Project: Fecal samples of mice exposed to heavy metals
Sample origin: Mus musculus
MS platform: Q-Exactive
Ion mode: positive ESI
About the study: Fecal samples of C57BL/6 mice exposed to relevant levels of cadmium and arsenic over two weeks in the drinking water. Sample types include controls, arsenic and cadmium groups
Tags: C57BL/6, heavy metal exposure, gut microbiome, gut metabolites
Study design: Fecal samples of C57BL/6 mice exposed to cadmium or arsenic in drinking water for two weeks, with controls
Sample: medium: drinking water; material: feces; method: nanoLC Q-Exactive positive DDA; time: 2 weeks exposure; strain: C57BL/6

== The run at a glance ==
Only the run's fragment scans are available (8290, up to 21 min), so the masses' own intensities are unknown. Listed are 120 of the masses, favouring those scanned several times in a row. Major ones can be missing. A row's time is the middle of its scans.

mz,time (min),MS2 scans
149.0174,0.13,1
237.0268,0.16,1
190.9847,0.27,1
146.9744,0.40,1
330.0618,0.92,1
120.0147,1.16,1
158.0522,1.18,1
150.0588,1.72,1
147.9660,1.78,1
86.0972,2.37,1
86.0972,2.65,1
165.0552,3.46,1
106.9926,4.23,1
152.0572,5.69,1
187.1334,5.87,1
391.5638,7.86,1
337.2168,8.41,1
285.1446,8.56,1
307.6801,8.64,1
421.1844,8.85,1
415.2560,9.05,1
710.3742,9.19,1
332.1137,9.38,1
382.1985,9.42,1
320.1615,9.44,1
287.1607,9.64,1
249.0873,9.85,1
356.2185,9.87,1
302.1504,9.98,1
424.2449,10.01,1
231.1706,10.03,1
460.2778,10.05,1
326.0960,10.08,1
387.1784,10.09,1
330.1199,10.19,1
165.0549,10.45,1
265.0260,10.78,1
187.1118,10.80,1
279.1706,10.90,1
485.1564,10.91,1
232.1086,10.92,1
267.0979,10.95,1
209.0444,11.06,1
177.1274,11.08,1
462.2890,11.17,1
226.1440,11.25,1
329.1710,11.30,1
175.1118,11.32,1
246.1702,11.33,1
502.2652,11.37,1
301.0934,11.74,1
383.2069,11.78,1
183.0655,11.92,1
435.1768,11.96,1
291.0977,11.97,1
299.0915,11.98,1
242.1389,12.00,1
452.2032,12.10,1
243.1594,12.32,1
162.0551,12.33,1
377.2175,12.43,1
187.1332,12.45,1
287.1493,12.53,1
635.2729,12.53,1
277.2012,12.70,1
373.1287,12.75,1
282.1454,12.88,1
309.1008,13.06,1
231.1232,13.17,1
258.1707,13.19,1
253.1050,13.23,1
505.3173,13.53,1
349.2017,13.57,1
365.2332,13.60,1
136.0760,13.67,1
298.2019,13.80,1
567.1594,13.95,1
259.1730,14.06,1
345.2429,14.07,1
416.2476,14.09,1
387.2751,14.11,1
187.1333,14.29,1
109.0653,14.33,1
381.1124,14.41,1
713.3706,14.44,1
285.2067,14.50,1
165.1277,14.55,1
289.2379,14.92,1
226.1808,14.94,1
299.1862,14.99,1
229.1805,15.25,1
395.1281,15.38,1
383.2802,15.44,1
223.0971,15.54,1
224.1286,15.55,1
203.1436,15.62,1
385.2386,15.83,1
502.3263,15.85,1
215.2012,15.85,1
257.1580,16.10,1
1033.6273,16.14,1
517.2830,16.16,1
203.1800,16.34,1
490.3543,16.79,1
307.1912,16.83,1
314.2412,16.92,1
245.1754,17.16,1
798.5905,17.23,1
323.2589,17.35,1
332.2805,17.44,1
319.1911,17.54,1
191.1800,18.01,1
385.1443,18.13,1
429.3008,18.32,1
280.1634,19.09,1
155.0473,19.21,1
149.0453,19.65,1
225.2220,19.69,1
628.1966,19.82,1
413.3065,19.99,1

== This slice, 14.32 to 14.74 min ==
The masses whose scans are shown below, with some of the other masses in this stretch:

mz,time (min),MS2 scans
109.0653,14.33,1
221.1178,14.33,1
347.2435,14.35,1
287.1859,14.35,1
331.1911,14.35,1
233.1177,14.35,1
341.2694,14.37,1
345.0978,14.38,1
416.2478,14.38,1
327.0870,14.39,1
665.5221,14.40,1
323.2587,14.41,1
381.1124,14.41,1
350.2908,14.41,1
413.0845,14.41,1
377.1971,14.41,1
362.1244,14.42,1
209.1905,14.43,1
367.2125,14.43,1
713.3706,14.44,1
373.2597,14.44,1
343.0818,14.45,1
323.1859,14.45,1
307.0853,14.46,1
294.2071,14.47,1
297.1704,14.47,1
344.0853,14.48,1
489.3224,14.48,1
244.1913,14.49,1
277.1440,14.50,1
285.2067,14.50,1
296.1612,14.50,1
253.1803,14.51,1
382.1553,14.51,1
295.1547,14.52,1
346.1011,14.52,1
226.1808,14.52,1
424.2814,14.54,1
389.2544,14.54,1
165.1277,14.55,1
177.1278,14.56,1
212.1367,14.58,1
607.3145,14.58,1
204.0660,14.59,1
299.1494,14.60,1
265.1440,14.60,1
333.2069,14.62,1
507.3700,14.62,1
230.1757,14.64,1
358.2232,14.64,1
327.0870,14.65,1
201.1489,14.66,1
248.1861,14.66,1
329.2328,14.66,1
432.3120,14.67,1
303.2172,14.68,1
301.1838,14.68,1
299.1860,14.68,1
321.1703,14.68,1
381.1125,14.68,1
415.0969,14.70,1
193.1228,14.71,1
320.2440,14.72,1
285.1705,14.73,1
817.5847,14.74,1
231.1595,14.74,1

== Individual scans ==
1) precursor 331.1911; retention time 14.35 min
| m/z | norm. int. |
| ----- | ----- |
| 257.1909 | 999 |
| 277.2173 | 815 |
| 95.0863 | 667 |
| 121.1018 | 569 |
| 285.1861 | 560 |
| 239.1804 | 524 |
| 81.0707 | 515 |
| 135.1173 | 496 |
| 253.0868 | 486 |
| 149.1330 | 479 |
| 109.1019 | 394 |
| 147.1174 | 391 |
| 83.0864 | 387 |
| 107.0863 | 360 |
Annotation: Fragments: 285.1861 C19H25O2+, 257.1909 C18H25O+, 239.1804 C18H23+, 121.1018 C9H13+, 95.0863 C7H11+, 81.0707 C6H9+. Composition C20H27O4+; not identified further. (p = 0.99)

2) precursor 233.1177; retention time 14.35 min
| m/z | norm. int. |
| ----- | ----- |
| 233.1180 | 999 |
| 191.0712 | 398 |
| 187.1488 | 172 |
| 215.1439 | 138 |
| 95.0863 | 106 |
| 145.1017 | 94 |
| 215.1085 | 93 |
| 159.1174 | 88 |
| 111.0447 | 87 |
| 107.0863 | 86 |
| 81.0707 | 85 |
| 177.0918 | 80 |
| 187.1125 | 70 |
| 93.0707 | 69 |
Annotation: Assigned product ions: 191.0712 C11H11O3+, 95.0863 C7H11+. Composition C14H17O3+; not identified further. (p = 1.00)

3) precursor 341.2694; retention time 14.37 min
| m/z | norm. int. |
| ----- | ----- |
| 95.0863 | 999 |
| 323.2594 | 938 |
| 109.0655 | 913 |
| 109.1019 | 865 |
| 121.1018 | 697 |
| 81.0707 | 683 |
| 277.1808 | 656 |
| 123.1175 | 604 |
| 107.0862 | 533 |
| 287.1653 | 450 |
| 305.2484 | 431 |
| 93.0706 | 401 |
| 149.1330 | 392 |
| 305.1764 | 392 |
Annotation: Assigned product ions: 323.2594 C20H35O3+, 109.1019 C8H13+, 109.0655 C7H9O+, 95.0863 C7H11+. Composition C20H37O4+; not identified further. (p = 1.00)

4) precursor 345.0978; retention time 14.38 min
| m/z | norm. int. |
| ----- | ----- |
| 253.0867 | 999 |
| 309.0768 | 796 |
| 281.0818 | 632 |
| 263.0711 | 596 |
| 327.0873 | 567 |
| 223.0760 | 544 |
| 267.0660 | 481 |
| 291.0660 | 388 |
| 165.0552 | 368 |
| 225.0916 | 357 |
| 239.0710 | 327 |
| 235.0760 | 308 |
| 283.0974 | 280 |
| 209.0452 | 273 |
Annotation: Peaks explained: 309.0768 C18H13O5+, 281.0818 C17H13O4+, 263.0711 C17H11O3+, 253.0867 C16H13O3+. Composition C18H17O7+; not identified further. (p = 1.00)

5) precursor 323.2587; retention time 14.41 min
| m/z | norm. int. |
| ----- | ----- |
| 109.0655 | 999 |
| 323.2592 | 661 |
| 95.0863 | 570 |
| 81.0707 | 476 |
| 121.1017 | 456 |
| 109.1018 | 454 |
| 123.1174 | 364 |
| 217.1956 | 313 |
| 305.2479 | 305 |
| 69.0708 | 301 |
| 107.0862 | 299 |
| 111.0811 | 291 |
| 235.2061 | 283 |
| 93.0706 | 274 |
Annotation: Fragment formulas: 121.1017 C9H13+, 109.0655 C7H9O+, 95.0863 C7H11+, 81.0707 C6H9+. Composition C20H35O3+; not identified further. (p = 1.00)

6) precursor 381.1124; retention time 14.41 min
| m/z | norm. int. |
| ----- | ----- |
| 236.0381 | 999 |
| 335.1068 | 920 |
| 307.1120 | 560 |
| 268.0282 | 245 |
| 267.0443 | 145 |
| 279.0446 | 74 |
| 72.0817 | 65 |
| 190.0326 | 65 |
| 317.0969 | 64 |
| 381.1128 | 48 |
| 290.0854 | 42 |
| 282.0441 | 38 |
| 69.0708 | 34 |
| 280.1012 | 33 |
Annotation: Assigned ions: 335.1068 C16H19N2O4S+, 307.1120 C15H19N2O3S+, 279.0446 C12H11N2O4S+, 268.0282 C11H10NO5S+, 267.0443 C11H11N2O4S+, 236.0381 C11H10NO3S+. Tentative composition C17H21N2O6S+. (p = 0.86) Class: Carboxylic acids and derivatives.

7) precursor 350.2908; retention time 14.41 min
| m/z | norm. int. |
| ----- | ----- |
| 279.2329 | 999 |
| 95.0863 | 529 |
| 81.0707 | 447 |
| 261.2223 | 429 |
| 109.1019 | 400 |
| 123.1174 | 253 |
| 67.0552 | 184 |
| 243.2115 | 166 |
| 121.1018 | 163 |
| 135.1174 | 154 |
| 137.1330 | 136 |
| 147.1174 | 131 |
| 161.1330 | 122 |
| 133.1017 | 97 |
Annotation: Fragments: 279.2329 C18H31O2+, 95.0863 C7H11+, 81.0707 C6H9+. Likely formula C18H36O5 ([M+NH4]+, ion C18H40NO5+). (p = 0.95). Class: Fatty Acyls.
Structure candidates for C18H36O5 [M+NH4]+, most likely first: Isophloionolic acid, O=C(O)CCCCCCCC(O)C(O)CCCCCCCCO 0.19; none of these 0.81

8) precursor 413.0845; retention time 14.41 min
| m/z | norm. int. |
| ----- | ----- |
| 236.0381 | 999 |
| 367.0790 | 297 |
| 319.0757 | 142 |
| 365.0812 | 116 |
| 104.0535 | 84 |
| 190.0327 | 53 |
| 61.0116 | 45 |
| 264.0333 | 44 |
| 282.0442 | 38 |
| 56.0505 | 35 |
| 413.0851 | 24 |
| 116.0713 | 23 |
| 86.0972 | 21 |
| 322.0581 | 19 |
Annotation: Tentative composition C19H18NaO9+. Another ion of the same compound would help confirm this. Much of the strong signal is not assigned to this ion.

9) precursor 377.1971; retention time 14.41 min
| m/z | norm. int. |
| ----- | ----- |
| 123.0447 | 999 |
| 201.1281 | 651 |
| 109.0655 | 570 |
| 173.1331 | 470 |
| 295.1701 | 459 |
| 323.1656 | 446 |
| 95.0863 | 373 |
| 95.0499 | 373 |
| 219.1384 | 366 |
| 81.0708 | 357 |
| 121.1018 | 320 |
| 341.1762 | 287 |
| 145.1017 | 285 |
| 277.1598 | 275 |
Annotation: Assigned product ions: 323.1656 C21H23O3+, 295.1701 C20H23O2+, 201.1281 C14H17O+, 173.1331 C13H17+, 123.0447 C7H7O2+, 109.0655 C7H9O+. Tentatively CC1CC2=C(CC3C(C)(CCC4(O)C(C)(C)C5OC5C(=O)C34C)O2)C(=O)O1 or a related isomer (C21H28O6, [M+H]+). (p = 0.51).
Structure candidates for C21H28O6 [M+H]+, most likely first: CC1CC2=C(CC3C(C)(CCC4(O)C(C)(C)C5OC5C(=O)C34C)O2)C(=O)O1 0.22; none of these 0.78

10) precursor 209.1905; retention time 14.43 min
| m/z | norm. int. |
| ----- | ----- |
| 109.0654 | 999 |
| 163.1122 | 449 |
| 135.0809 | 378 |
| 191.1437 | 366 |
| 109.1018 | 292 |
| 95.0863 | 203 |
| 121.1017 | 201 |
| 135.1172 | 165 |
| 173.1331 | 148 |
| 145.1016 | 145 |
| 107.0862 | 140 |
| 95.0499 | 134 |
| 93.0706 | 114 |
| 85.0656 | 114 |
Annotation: Assigned ions: 109.1018 C8H13+, 109.0654 C7H9O+. Likely formula C14H24O ([M+H]+, ion C14H25O+). (p = 0.87)

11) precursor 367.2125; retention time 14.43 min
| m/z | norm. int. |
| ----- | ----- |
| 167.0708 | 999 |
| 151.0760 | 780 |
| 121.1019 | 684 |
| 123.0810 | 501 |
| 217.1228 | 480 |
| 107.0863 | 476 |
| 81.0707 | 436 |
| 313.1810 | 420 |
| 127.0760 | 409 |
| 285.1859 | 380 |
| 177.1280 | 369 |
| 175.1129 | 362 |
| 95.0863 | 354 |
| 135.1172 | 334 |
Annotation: Assigned ions: 167.0708 C9H11O3+, 151.0760 C9H11O2+, 121.1019 C9H13+. Composition C20H31O6+; not identified further. (p = 0.99)

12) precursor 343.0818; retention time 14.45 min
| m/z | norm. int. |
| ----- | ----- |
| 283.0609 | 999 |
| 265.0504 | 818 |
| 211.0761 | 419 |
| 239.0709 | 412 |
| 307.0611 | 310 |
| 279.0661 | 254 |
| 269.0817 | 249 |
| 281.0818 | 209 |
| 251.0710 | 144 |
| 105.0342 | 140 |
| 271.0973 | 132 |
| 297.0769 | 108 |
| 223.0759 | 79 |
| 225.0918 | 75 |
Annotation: Assigned product ions: 283.0609 C16H11O5+, 265.0504 C16H9O4+. Likely formula C18H14O7 ([M+H]+, ion C18H15O7+). (p = 0.94)

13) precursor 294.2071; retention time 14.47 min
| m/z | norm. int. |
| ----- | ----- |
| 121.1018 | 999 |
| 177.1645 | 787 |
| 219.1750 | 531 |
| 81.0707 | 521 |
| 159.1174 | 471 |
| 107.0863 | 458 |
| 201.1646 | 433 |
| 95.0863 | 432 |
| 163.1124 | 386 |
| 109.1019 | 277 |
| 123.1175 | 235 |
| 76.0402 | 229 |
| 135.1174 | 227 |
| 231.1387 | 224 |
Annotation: Peaks explained: 219.1750 C15H23O+, 177.1645 C13H21+, 121.1018 C9H13+, 81.0707 C6H9+. Composition C17H28NO3+; not identified further. (p = 0.99)

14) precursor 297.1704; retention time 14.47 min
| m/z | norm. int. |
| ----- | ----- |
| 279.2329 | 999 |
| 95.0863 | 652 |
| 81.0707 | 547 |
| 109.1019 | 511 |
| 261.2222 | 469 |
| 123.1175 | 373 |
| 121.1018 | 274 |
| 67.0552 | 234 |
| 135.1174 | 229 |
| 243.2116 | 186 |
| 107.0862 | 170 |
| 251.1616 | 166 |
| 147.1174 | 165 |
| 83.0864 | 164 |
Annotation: Composition C16H25O5+; not identified further. This scan alone may not settle the call. (p = 0.94)

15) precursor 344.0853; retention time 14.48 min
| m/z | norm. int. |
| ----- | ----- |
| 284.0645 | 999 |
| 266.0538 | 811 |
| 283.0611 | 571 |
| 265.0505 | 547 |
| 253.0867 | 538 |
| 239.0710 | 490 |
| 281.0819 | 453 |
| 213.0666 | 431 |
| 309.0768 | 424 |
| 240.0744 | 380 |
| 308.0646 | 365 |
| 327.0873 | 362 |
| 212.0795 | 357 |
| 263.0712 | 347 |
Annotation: Tentative composition C18H15O7+. What was isolated is the M+1 isotope of that ion.

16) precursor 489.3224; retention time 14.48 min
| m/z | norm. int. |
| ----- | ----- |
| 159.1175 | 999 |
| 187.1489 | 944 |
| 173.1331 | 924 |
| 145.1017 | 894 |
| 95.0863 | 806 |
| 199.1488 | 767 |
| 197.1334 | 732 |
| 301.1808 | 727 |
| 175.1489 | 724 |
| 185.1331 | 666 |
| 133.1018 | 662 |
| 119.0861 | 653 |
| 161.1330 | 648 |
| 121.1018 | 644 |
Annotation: Assigned ions: 187.1489 C14H19+, 159.1175 C12H15+. Composition C29H45O6+; not identified further. (p = 0.96).
Structure candidates for C29H44O6 [M+H]+, most likely first: CC1(C)CCC2(C(=O)O)CCC3=C(CCC4C3(C)CCC3C4(C)CC(O)C(O)C3(C)C(=O)O)C2C1 0.11; none of these 0.89

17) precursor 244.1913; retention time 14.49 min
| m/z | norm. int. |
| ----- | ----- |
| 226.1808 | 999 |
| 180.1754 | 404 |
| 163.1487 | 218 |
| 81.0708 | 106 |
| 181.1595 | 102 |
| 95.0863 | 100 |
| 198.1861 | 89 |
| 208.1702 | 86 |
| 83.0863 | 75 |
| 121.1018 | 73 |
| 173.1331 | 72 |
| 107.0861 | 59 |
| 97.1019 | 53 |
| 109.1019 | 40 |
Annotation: Assigned ions: 226.1808 C13H24NO2+, 180.1754 C12H22N+, 163.1487 C12H19+. Likely formula C13H25NO3 ([M+H]+, ion C13H26NO3+). (p = 0.98). Class: Fatty Acyls.
Structure candidates for C13H25NO3 [M+H]+, most likely first: 13-amino-13-oxotridecanoic acid, NC(=O)CCCCCCCCCCCC(=O)O (in silico) 0.21; none of these 0.79

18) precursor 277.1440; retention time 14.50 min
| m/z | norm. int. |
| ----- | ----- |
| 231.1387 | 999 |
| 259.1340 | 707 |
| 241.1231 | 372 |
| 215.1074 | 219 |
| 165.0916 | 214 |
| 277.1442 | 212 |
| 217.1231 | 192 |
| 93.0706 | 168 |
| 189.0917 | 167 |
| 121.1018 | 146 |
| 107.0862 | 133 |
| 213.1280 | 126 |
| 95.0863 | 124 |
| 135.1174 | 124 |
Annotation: Assigned ions: 259.1340 C16H19O3+, 241.1231 C16H17O2+, 231.1387 C15H19O2+, 217.1231 C14H17O2+, 215.1074 C14H15O2+, 165.0916 C10H13O2+. Composition C16H21O4+; not identified further. (p = 0.99).
Structure candidates, most likely first: CC1=C(C)C(=O)C(CCC2(C)CCC(=O)O2)=C(C)C1=O as [M+H]+ 0.11; CC(=CCC1=C(C)C(=O)C(C)=C(C)C1=O)CCC(=O)O as [M+H]+ 0.07; Tocopheronic acid, CC1=C(C)C(=O)C(CCC(C)(O)CCC(=O)O)=C(C)C1=O as [M+H-H2O]+ 0.06; none of these 0.76

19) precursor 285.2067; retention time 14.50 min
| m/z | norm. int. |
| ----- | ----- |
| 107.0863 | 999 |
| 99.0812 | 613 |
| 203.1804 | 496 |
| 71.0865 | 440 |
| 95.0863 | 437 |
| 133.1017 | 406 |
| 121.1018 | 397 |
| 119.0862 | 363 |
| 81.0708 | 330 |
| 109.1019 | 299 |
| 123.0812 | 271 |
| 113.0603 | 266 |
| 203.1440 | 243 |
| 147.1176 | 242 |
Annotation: Fragment formulas: 203.1804 C15H23+, 133.1017 C10H13+, 107.0863 C8H11+, 99.0812 C6H11O+, 95.0863 C7H11+, 71.0865 C5H11+. Likely formula C16H28O4 ([M+H]+, ion C16H29O4+). (p = 0.78)

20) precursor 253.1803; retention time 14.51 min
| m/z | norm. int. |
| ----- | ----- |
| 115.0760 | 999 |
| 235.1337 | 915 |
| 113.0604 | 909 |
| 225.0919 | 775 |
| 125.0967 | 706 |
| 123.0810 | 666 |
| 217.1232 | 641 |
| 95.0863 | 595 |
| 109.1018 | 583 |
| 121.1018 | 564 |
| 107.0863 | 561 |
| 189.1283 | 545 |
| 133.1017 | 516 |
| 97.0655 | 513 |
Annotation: Assigned product ions: 115.0760 C6H11O2+, 113.0604 C6H9O2+. Likely formula C15H24O3 ([M+H]+, ion C15H25O3+). (p = 0.84)

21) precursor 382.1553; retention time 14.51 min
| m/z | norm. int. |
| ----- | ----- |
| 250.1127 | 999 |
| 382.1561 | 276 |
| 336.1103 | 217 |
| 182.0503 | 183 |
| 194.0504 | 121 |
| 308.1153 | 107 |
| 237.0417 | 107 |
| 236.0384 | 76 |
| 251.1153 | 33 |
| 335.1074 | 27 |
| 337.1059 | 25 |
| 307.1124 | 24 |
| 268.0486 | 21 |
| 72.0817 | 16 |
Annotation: Fragment formulas: 236.0384 C11H10NO3S+, 194.0504 C7H8N5S+, 182.0503 C6H8N5S+. Tentatively CSc1nc(NCC=C(C)C)c2ncn(C3OC(CO)C(O)C3O)c2n1 or a related isomer (C16H23N5O4S, [M+H]+). (p = 0.52). Class: Purine nucleosides.
Structure candidates for C16H23N5O4S [M+H]+, most likely first: CSc1nc(NCC=C(C)C)c2ncn(C3OC(CO)C(O)C3O)c2n1 0.41; none of these 0.59

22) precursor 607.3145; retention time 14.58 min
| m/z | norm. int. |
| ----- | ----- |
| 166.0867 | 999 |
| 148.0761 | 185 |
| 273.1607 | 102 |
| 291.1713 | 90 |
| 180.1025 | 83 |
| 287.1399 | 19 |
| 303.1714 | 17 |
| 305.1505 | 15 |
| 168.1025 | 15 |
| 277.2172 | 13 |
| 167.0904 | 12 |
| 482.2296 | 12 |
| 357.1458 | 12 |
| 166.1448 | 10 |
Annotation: Fragment formulas: 291.1713 C16H23N2O3+, 273.1607 C16H21N2O2+, 180.1025 C10H14NO2+, 166.0867 C9H12NO2+, 148.0761 C9H10NO+. Tentative composition C33H43N4O7+. (p = 0.88) Class: Tetrapyrroles and derivatives.

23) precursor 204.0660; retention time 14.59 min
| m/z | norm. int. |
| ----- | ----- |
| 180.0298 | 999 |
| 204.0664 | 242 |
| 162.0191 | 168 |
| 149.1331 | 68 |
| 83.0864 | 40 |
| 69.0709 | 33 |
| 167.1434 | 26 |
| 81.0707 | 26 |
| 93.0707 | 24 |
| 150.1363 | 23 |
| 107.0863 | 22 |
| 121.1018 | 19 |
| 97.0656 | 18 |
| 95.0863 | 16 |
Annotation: Composition C11H10NO3+; not identified further. This scan alone may not settle the call. Much of the strong signal is not assigned to this ion.

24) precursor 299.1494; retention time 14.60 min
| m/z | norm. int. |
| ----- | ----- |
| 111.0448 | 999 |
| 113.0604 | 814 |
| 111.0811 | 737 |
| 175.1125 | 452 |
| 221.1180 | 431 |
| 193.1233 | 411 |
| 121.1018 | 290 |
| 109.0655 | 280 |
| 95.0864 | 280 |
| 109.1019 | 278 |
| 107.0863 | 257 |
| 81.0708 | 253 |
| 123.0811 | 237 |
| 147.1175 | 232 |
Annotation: Peaks explained: 175.1125 C12H15O+, 113.0604 C6H9O2+, 111.0811 C7H11O+, 111.0448 C6H7O2+. Likely formula C15H22O6 ([M+H]+, ion C15H23O6+). (p = 0.75)

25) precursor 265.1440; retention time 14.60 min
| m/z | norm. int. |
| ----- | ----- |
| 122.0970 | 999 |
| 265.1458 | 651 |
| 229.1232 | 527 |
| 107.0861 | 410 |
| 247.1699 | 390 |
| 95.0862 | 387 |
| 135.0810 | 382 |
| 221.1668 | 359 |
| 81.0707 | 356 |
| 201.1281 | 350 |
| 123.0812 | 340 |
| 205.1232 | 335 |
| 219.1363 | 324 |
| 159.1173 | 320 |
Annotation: Peaks explained: 229.1232 C15H17O2+, 201.1281 C14H17O+, 135.0810 C9H11O+, 107.0861 C8H11+, 95.0862 C7H11+, 81.0707 C6H9+. Composition C15H21O4+; not identified further. (p = 1.00).
Structure candidates, most likely first: artemisinin, CC1CCC2C(C)C(=O)OC3OC4(C)CCC1C32OO4 as [M+H-H2O]+ 0.17; Burrodin, C=C1C(=O)OC2CC(C)C3C(O)CC(=O)C3(C)CC12 as [M+H]+ 0.05; none of these 0.78

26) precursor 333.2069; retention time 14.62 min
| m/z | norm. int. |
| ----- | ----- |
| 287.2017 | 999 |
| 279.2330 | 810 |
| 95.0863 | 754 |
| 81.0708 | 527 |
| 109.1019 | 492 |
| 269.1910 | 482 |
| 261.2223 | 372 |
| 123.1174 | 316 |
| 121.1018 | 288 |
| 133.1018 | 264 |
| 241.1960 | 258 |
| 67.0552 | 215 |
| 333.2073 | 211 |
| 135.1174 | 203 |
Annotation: Likely formula C20H28O4 ([M+H]+, ion C20H29O4+). (p = 0.80).
Structure candidates for C20H28O4 [M+H]+, most likely first: Gibberellin A12, C=C1CC23CC1CCC2C1(C)CCCC(C)(C(=O)O)C1C3C(=O)O 0.09; pinusolidic acid, C=C1CCC2C(C)(C(=O)O)CCCC2(C)C1CCC1=CCOC1=O 0.03; none of these 0.88

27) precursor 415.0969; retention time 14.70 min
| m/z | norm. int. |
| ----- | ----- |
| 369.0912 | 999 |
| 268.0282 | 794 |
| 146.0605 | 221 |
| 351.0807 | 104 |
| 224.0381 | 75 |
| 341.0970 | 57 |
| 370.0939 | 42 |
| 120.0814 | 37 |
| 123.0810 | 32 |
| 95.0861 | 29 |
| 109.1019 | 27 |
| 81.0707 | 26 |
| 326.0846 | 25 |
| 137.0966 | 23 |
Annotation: Peaks explained: 369.0912 C19H17N2O4S+, 351.0807 C19H15N2O3S+, 341.0970 C18H17N2O3S+, 268.0282 C11H10NO5S+, 146.0605 C9H8NO+. Tentative composition C20H19N2O6S+. (p = 0.78)

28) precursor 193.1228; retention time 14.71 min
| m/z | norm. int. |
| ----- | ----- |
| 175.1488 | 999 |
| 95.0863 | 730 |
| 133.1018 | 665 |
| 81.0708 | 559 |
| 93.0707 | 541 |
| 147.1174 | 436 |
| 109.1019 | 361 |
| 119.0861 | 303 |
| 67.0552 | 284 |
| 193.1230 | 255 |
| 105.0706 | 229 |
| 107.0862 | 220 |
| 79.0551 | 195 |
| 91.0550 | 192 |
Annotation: Peaks explained: 133.1018 C10H13+, 95.0863 C7H11+, 81.0708 C6H9+. Composition C12H17O2+; not identified further. (p = 1.00)

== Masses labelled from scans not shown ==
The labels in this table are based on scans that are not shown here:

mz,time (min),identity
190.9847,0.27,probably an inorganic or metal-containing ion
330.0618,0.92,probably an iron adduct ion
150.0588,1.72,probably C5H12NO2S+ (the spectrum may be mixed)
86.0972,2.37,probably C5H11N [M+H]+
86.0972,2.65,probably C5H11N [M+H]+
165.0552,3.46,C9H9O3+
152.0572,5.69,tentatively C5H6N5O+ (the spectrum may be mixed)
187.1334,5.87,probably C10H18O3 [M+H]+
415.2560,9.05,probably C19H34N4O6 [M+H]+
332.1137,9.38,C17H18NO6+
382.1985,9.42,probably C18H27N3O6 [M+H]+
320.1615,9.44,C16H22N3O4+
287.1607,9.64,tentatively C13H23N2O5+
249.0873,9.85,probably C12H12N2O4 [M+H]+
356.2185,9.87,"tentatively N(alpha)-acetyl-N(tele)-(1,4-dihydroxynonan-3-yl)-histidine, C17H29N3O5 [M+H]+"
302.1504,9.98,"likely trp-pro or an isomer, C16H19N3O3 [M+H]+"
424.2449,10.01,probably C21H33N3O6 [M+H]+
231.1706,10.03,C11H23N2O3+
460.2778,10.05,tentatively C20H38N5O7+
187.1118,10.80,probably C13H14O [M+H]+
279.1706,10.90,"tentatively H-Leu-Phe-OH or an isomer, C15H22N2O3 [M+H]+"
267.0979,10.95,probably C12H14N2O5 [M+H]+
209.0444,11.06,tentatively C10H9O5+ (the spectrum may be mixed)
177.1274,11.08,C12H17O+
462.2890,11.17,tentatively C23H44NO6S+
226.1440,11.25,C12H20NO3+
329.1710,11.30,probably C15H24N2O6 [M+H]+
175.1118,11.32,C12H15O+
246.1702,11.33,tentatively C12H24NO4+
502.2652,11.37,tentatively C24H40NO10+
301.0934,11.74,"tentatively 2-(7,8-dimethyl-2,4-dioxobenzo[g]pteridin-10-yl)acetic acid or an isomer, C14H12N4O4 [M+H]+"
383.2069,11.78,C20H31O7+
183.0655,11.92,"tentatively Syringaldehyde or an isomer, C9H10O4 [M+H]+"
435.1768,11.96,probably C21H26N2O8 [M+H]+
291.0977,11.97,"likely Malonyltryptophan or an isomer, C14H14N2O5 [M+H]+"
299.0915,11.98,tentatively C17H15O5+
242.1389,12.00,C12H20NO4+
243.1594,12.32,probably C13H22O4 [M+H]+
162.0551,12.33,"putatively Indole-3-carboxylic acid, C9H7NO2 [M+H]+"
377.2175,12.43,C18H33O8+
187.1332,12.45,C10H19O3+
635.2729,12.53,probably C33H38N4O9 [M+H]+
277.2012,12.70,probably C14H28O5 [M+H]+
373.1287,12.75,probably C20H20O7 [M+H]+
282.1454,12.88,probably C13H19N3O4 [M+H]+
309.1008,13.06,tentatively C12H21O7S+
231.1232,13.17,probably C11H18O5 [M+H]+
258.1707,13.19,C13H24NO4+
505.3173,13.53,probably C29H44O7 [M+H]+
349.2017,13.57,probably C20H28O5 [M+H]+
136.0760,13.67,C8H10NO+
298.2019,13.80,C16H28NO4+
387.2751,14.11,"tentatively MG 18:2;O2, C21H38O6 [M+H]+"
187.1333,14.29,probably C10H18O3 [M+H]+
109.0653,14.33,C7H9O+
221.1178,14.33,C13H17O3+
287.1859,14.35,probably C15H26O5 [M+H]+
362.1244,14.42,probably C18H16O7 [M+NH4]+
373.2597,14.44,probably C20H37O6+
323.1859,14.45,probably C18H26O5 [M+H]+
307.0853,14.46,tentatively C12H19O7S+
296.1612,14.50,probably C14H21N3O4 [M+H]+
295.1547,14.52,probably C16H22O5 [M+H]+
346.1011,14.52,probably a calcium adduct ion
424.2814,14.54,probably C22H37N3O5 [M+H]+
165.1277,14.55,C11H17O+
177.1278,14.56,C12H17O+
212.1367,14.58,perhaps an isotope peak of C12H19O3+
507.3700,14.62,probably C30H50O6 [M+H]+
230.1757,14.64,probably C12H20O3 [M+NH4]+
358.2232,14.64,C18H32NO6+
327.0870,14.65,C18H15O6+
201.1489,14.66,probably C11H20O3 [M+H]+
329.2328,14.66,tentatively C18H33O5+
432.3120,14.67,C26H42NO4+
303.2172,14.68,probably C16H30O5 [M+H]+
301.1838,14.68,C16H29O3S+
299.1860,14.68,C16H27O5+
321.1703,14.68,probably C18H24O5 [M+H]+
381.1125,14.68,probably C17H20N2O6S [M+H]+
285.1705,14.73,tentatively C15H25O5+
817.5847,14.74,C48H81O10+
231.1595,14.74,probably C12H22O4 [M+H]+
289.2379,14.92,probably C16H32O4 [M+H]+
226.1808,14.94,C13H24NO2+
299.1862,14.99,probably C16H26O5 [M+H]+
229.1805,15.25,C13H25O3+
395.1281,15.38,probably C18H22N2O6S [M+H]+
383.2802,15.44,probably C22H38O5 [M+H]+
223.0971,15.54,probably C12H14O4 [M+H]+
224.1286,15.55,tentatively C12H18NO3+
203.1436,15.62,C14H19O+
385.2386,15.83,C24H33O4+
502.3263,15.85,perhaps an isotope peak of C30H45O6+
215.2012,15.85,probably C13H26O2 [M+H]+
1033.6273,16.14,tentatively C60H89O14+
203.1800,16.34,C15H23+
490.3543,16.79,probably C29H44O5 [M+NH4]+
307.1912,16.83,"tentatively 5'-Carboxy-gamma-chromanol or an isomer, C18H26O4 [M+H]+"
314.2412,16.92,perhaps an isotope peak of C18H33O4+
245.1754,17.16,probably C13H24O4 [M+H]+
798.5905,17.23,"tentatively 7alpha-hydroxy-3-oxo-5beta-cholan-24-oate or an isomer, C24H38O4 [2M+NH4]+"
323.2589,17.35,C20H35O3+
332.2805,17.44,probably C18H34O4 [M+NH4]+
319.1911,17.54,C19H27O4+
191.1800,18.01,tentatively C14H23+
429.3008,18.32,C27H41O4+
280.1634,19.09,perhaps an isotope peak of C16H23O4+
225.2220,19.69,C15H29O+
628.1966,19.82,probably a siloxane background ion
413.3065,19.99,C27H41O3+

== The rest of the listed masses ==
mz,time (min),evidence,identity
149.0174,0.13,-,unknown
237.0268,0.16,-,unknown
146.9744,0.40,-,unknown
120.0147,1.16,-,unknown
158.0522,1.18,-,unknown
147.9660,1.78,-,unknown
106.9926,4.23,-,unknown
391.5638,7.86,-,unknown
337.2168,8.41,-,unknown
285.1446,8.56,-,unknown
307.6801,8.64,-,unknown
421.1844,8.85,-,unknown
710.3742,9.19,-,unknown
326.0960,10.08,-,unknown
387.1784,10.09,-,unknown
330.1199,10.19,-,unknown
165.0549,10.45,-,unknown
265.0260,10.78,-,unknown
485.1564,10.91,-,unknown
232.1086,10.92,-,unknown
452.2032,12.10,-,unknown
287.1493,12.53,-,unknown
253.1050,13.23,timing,probably [M+Na]+ of the molecule that gives 231.1232 (C11H18O5)
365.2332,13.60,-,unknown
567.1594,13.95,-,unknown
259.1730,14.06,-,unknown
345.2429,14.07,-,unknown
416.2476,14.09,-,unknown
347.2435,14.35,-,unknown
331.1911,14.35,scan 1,C20H27O4+
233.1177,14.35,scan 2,C14H17O3+
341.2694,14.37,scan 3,C20H37O4+
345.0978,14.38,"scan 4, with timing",probably [M+H]+ of the molecule that gives 362.1244 (C18H16O7)
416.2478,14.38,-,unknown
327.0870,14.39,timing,probably [M+H-H2O]+ of the molecule that gives 362.1244 (C18H16O7)
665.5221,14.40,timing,probably [2M+H]+ of the molecule that gives 350.2908 (C18H36O5)
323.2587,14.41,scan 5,C20H35O3+
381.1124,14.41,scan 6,tentatively C17H21N2O6S+
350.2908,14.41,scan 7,probably C18H36O5 [M+NH4]+
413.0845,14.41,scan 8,tentatively C19H18NaO9+ (the spectrum may be mixed)
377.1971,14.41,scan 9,"tentatively CC1CC2=C(CC3C(C)(CCC4(O)C(C)(C)C5OC5C(=O)C34C)O2)C(=O)O1 or an isomer, C21H28O6 [M+H]+"
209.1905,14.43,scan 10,probably C14H24O [M+H]+
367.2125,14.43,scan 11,C20H31O6+
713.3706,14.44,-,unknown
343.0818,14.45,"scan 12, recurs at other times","probably C18H14O7 [M+H]+ (perhaps background, or a peak's tail)"
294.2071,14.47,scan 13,C17H28NO3+
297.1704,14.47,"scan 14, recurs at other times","probably C16H25O5+ (perhaps background, or a peak's tail)"
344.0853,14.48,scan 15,perhaps an isotope peak of C18H15O7+
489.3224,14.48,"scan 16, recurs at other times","C29H45O6+ (perhaps background, or a peak's tail)"
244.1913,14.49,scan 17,probably C13H25NO3 [M+H]+
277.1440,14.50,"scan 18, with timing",probably [M+H-H2O]+ of the molecule that gives 295.1547 (C16H22O5)
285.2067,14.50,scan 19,probably C16H28O4 [M+H]+
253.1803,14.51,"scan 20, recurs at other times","probably C15H24O3 [M+H]+ (perhaps background, or a peak's tail)"
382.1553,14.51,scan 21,"tentatively CSc1nc(NCC=C(C)C)c2ncn(C3OC(CO)C(O)C3O)c2n1 or an isomer, C16H23N5O4S [M+H]+"
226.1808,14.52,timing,probably [M+H-H2O]+ of the molecule that gives 244.1913 (C13H25NO3)
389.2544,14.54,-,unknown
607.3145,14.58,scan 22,tentatively C33H43N4O7+
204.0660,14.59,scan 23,probably C11H10NO3+ (the spectrum may be mixed)
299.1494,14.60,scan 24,probably C15H22O6 [M+H]+
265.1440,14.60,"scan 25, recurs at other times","C15H21O4+ (perhaps background, or a peak's tail)"
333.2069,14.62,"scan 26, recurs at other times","probably C20H28O4 [M+H]+ (perhaps background, or a peak's tail)"
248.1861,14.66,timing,probably [M+NH4]+ of the molecule that gives 231.1595 (C12H22O4)
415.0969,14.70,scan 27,tentatively C20H19N2O6S+
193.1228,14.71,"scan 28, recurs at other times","C12H17O2+ (perhaps background, or a peak's tail)"
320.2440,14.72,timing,probably [M+NH4]+ of the molecule that gives 303.2172 (C16H30O5)
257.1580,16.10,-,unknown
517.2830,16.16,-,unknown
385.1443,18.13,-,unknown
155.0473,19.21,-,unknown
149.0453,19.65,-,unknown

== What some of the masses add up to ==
- At 13.17 min, 2 masses probably come from one molecule, C11H18O5: 231.1232 [M+H]+ and 253.1050 [M+Na]+.
- At 14.41 min, 2 masses probably come from one molecule, C18H36O5: 350.2908 [M+NH4]+ and 665.5221 [2M+H]+.
- At 14.42 min, 3 masses probably come from one molecule, C18H16O7: 362.1244 [M+NH4]+, 345.0978 [M+H]+ and 327.0870 [M+H-H2O]+.
- At 14.49 min, 2 masses probably come from one molecule, C13H25NO3: 244.1913 [M+H]+ and 226.1808 [M+H-H2O]+.
- At 14.52 min, 2 masses probably come from one molecule, C16H22O5: 295.1547 [M+H]+ and 277.1440 [M+H-H2O]+.
- At 14.68 min, 2 masses probably come from one molecule, C16H30O5: 303.2172 [M+H]+ and 320.2440 [M+NH4]+.
- At 14.74 min, 2 masses probably come from one molecule, C12H22O4: 231.1595 [M+H]+ and 248.1861 [M+NH4]+.